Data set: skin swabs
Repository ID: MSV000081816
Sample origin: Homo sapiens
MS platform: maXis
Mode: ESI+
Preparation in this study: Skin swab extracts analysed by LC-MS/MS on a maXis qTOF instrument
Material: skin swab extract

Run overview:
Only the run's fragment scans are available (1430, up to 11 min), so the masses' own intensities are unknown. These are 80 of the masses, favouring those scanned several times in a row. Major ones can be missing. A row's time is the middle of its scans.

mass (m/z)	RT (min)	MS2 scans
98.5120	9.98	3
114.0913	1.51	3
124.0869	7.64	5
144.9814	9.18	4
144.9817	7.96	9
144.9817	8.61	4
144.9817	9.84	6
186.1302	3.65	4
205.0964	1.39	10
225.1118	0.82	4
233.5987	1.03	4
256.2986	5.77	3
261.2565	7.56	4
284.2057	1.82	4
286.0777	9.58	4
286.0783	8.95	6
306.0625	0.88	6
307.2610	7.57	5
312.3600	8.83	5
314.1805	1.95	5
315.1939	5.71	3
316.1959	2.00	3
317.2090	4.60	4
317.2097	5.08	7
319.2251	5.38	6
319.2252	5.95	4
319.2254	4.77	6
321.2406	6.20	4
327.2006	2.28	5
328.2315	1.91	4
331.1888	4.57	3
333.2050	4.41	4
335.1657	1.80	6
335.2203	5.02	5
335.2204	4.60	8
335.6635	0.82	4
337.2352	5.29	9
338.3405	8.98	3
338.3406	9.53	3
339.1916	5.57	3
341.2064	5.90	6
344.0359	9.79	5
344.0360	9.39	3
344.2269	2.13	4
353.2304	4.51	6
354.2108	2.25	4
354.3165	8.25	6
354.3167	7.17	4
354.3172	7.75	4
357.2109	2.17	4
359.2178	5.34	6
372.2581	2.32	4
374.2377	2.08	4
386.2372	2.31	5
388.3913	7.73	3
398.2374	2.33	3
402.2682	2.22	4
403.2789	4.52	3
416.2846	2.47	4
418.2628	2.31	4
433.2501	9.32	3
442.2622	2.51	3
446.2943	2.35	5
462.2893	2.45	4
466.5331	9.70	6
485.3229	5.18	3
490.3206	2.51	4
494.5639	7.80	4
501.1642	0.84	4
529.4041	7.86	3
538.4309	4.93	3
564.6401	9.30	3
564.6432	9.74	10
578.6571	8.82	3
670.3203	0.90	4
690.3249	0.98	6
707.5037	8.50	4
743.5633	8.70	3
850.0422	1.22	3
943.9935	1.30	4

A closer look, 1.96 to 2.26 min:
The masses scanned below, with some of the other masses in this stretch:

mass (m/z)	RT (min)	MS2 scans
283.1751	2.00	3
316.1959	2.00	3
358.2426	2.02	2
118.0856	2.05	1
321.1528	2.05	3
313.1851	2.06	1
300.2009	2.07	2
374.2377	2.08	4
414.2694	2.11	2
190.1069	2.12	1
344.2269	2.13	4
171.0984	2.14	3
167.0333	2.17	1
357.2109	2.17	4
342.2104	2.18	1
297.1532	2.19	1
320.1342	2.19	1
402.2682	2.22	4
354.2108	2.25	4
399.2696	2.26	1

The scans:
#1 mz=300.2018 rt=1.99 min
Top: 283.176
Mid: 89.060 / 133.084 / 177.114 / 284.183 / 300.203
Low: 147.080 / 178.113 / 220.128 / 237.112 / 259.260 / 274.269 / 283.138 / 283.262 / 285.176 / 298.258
The ion is C12H30NO7+. Another ion of the same compound would help confirm this. Confidence 0.92.
Peak assignments:
  300.203 = C12H30NO7+ precursor
  283.176 = C12H27O7+ (loss of NH3)
  89.060 = C4H9O2+

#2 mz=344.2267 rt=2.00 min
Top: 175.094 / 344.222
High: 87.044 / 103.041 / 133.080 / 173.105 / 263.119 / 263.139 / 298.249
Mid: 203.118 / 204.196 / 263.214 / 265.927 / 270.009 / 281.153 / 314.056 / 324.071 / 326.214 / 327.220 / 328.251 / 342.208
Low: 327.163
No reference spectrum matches. Formula: undetermined. Precursor loses H2O to 326.214. Fragments with one fitting formula: 87.044 C4H7O2+.

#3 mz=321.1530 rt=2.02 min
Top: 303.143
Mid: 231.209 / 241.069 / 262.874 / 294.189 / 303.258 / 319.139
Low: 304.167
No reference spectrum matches. Ranked ion formulas (unconfirmed): C14H25O8+, score 0.74. If right, neutral C14H24O8, [M+H]+. Assuming C14H25O8+: peaks explained: 303.143 C14H23O7+, 241.069 C11H13O6+. Precursor loses H2O to 303.143.

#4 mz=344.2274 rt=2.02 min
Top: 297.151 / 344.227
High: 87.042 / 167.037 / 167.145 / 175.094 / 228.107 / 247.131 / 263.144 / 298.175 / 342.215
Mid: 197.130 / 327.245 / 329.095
Tentative composition C14H34NO8+. A better scan would help confirm this. Some main peaks are unassigned, so the spectrum may be mixed.

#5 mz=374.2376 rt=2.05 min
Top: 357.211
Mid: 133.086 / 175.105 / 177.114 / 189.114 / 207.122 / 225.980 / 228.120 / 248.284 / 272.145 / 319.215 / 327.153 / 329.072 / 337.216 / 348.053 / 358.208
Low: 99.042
Likely formula C15H32O9 ([M+NH4]+, ion C15H36NO9+). Confidence 0.91. Class: Glycerolipids. A better scan would help confirm this.
Peak assignments:
  358.208 = C14H32NO9+ (loss of CH4)
  357.211 = C15H33O9+ (loss of NH3)
  133.086 = C6H13O3+
  99.042 = C5H7O2+
Structure candidates for C15H32O9 [M+NH4]+, most likely first:
  OCCOCCOCCOCCOCC(O)COCCOCCO (in silico), p=0.05
  1,3-bis[2-[2-(2-hydroxyethoxy)ethoxy]ethoxy]propan-2-ol, OCCOCCOCCOCC(O)COCCOCCOCCO, p=0.05
  OCCOCCOCCOCCOCCOCC(O)COCCO (in silico), p=0.03
  not listed, p=0.87

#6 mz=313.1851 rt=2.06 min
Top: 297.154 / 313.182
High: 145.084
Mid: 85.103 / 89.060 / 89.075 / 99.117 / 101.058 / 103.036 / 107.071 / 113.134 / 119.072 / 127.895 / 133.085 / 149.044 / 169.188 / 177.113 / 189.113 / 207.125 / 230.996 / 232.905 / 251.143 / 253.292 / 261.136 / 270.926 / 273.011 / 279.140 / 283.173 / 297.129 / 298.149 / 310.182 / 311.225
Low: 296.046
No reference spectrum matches. Formula: undetermined. Precursor loses CH2O to 283.173. Fragments with one fitting formula: 113.134 C8H17+, 99.117 C7H15+, 89.060 C4H9O2+, 85.103 C6H13+. Possible markers: 89.060 (polyethylene glycol unit).

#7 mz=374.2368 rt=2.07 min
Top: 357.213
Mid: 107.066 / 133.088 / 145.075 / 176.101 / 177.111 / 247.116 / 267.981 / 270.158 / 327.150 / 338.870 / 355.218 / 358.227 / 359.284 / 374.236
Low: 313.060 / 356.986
Likely formula C15H32O9 ([M+NH4]+, ion C15H36NO9+). Confidence 0.91. Class: Glycerolipids. A better scan would help confirm this.
Peak assignments:
  374.236 = C15H36NO9+ precursor
  357.213 = C15H33O9+ (loss of NH3)
  177.111 = C8H17O4+
Structure candidates for C15H32O9 [M+NH4]+, most likely first:
  OCCOCCOCCOCCOCC(O)COCCOCCO (in silico), p=0.05
  1,3-bis[2-[2-(2-hydroxyethoxy)ethoxy]ethoxy]propan-2-ol, OCCOCCOCCOCC(O)COCCOCCOCCO, p=0.05
  OCCOCCOCCOCCOCCOCC(O)COCCO (in silico), p=0.03
  not listed, p=0.87

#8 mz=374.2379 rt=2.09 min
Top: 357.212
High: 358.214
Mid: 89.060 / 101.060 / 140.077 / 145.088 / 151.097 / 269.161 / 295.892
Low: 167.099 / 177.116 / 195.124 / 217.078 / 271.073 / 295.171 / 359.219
Likely formula C15H32O9 ([M+NH4]+, ion C15H36NO9+). Confidence 0.94. Class: Glycerolipids.
Peak assignments:
  357.212 = C15H33O9+ (loss of NH3)
  269.161 = C11H25O7+
  195.124 = C8H19O5+
  151.097 = C6H15O4+
  101.060 = C5H9O2+
  89.060 = C4H9O2+
Structure candidates for C15H32O9 [M+NH4]+, most likely first:
  OCCOCCOCCOCCOCC(O)COCCOCCO (in silico), p=0.06
  1,3-bis[2-[2-(2-hydroxyethoxy)ethoxy]ethoxy]propan-2-ol, OCCOCCOCCOCC(O)COCCOCCOCCO, p=0.05
  OCCOCCOCCOCCOCCOCC(O)COCCO (in silico), p=0.03
  not listed, p=0.86

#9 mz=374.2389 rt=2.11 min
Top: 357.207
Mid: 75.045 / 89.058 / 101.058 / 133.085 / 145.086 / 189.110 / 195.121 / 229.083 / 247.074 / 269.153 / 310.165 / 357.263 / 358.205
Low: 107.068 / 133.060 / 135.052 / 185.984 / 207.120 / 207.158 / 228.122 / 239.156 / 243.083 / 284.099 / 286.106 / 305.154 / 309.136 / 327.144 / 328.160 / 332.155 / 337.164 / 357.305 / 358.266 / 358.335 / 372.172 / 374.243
Likely formula C15H32O9 ([M+NH4]+, ion C15H36NO9+). Confidence 0.91. Class: Glycerolipids. A better scan would help confirm this.
Peak assignments:
  358.205 = C14H32NO9+ (loss of CH4)
  357.207 = C15H33O9+ (loss of NH3)
  195.121 = C8H19O5+
  189.110 = C9H17O4+
  145.086 = C7H13O3+
  133.085 = C6H13O3+
  101.058 = C5H9O2+
  89.058 = C4H9O2+
  75.045 = C3H7O2+
Structure candidates for C15H32O9 [M+NH4]+, most likely first:
  OCCOCCOCCOCCOCC(O)COCCOCCO (in silico), p=0.05
  1,3-bis[2-[2-(2-hydroxyethoxy)ethoxy]ethoxy]propan-2-ol, OCCOCCOCCOCC(O)COCCOCCOCCO, p=0.05
  OCCOCCOCCOCCOCCOCC(O)COCCO (in silico), p=0.03
  not listed, p=0.87

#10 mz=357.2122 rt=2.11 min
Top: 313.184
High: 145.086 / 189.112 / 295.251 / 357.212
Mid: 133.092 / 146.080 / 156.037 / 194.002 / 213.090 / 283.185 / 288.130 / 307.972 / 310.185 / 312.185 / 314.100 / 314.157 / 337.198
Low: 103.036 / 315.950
The ion is C15H33O9+. Another ion of the same compound would help confirm this.

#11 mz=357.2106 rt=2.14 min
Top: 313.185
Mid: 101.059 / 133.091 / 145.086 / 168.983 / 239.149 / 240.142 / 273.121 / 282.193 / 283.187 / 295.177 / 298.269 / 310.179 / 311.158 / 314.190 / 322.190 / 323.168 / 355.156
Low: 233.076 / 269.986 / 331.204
The ion is C15H33O9+. Another ion of the same compound would help confirm this. Confidence 0.96.
Peak assignments:
  323.168 = C14H27O8+
  313.185 = C13H29O8+ (loss of C2H4O)
  295.177 = C13H27O7+ (loss of C2H6O2)
  239.149 = C10H23O6+
  145.086 = C7H13O3+
  101.059 = C5H9O2+

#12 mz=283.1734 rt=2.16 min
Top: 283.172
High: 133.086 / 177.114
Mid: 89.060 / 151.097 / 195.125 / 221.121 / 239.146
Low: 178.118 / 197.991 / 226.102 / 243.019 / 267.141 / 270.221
Level 3: C12H26O7 | [M+H]+ | Hexaethylene glycol or isomer | OCCOCCOCCOCCOCCOCCO. Compound class: Organooxygen compounds.
Peak assignments:
  283.172 = C12H27O7+ precursor
  239.146 = C10H23O6+ (loss of C2H4O)
  177.114 = C8H17O4+
  151.097 = C6H15O4+
  133.086 = C6H13O3+
  89.060 = C4H9O2+

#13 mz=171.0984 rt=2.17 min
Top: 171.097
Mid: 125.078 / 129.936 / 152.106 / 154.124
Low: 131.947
The ion is C7H16NaO3+. Another ion of the same compound would help confirm this.

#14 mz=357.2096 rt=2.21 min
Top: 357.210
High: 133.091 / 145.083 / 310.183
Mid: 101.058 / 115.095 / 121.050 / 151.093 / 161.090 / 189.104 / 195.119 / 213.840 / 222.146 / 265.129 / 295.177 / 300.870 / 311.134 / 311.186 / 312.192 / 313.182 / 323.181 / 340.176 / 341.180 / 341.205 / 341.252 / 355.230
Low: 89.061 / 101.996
Tentative composition C15H33O9+. Another ion of the same compound would help confirm this. Some main peaks are unassigned, so the spectrum may be mixed.

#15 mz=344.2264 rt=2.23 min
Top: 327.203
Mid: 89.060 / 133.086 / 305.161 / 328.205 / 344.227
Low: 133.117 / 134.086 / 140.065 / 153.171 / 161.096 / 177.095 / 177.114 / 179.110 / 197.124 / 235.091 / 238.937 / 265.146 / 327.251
Best structure, with high confidence: heptaethylene glycol, OCCOCCOCCOCCOCCOCCOCCO (C14H30O8, [M+NH4]+). Confidence 0.91. Class: Organooxygen compounds. A better scan would help confirm this.
Peak assignments:
  344.227 = C14H34NO8+ precursor
  327.203 = C14H31O8+ (loss of NH3)
  133.086 = C6H13O3+ from *CCOCCOCCO
  89.060 = C4H9O2+ from *CCOCCO
Structure candidates for C14H30O8 [M+NH4]+, most likely first:
  heptaethylene glycol, OCCOCCOCCOCCOCCOCCOCCO, p=0.91
  not listed, p=0.09

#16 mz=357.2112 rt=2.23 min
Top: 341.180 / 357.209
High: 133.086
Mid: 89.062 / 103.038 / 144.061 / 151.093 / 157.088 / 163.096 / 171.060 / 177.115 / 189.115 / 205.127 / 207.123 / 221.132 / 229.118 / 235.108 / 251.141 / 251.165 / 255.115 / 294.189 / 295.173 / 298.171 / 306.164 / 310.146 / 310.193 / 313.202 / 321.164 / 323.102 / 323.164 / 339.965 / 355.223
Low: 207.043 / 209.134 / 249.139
Tentative composition C15H33O9+. Another ion of the same compound would help confirm this. Confidence 0.86.
Peak assignments:
  357.209 = C15H33O9+ precursor
  341.180 = C14H29O9+ (loss of CH4)
  295.173 = C13H27O7+ (loss of C2H6O2)
  207.123 = C9H19O5+
  163.096 = C7H15O4+
  133.086 = C6H13O3+
  103.038 = C4H7O3+

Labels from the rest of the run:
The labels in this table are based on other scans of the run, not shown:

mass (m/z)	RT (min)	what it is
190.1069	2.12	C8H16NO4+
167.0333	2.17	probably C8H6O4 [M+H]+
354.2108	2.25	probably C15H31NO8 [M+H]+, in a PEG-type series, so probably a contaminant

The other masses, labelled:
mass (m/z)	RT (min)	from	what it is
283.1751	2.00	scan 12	tentatively Hexaethylene glycol or an isomer, C12H26O7 [M+H]+, usually a lab contaminant
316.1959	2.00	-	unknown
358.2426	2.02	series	likely a PEG-type polymer or detergent, in a series with steps of C2H4O
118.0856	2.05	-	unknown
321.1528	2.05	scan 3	unknown
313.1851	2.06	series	likely a PEG-type polymer or detergent, in a series with steps of C2H4O
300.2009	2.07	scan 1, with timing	probably [M+NH4]+ of the molecule that gives 283.1751 (tentatively Hexaethylene glycol or an isomer), usually a lab contaminant
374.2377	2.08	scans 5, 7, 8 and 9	probably C15H32O9 [M+NH4]+, in a PEG-type series, so probably a contaminant
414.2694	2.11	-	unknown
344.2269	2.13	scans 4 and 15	likely heptaethylene glycol, C14H30O8 [M+NH4]+, usually a lab contaminant
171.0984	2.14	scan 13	probably C7H16NaO3+
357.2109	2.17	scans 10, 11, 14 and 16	probably C15H33O9+, in a PEG-type series, so probably a contaminant
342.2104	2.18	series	likely a PEG-type polymer or detergent, in a series with steps of C2H4O
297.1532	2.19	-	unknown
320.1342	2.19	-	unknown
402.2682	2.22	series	likely a PEG-type polymer or detergent, in a series with steps of C2H4O
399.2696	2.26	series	likely a PEG-type polymer or detergent, in a series with steps of C2H4O

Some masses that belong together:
- At 2.00 min, 2 masses probably come from one molecule, tentatively Hexaethylene glycol or an isomer (C12H26O7), usually a lab contaminant: 283.1751 [M+H]+ and 300.2009 [M+NH4]+.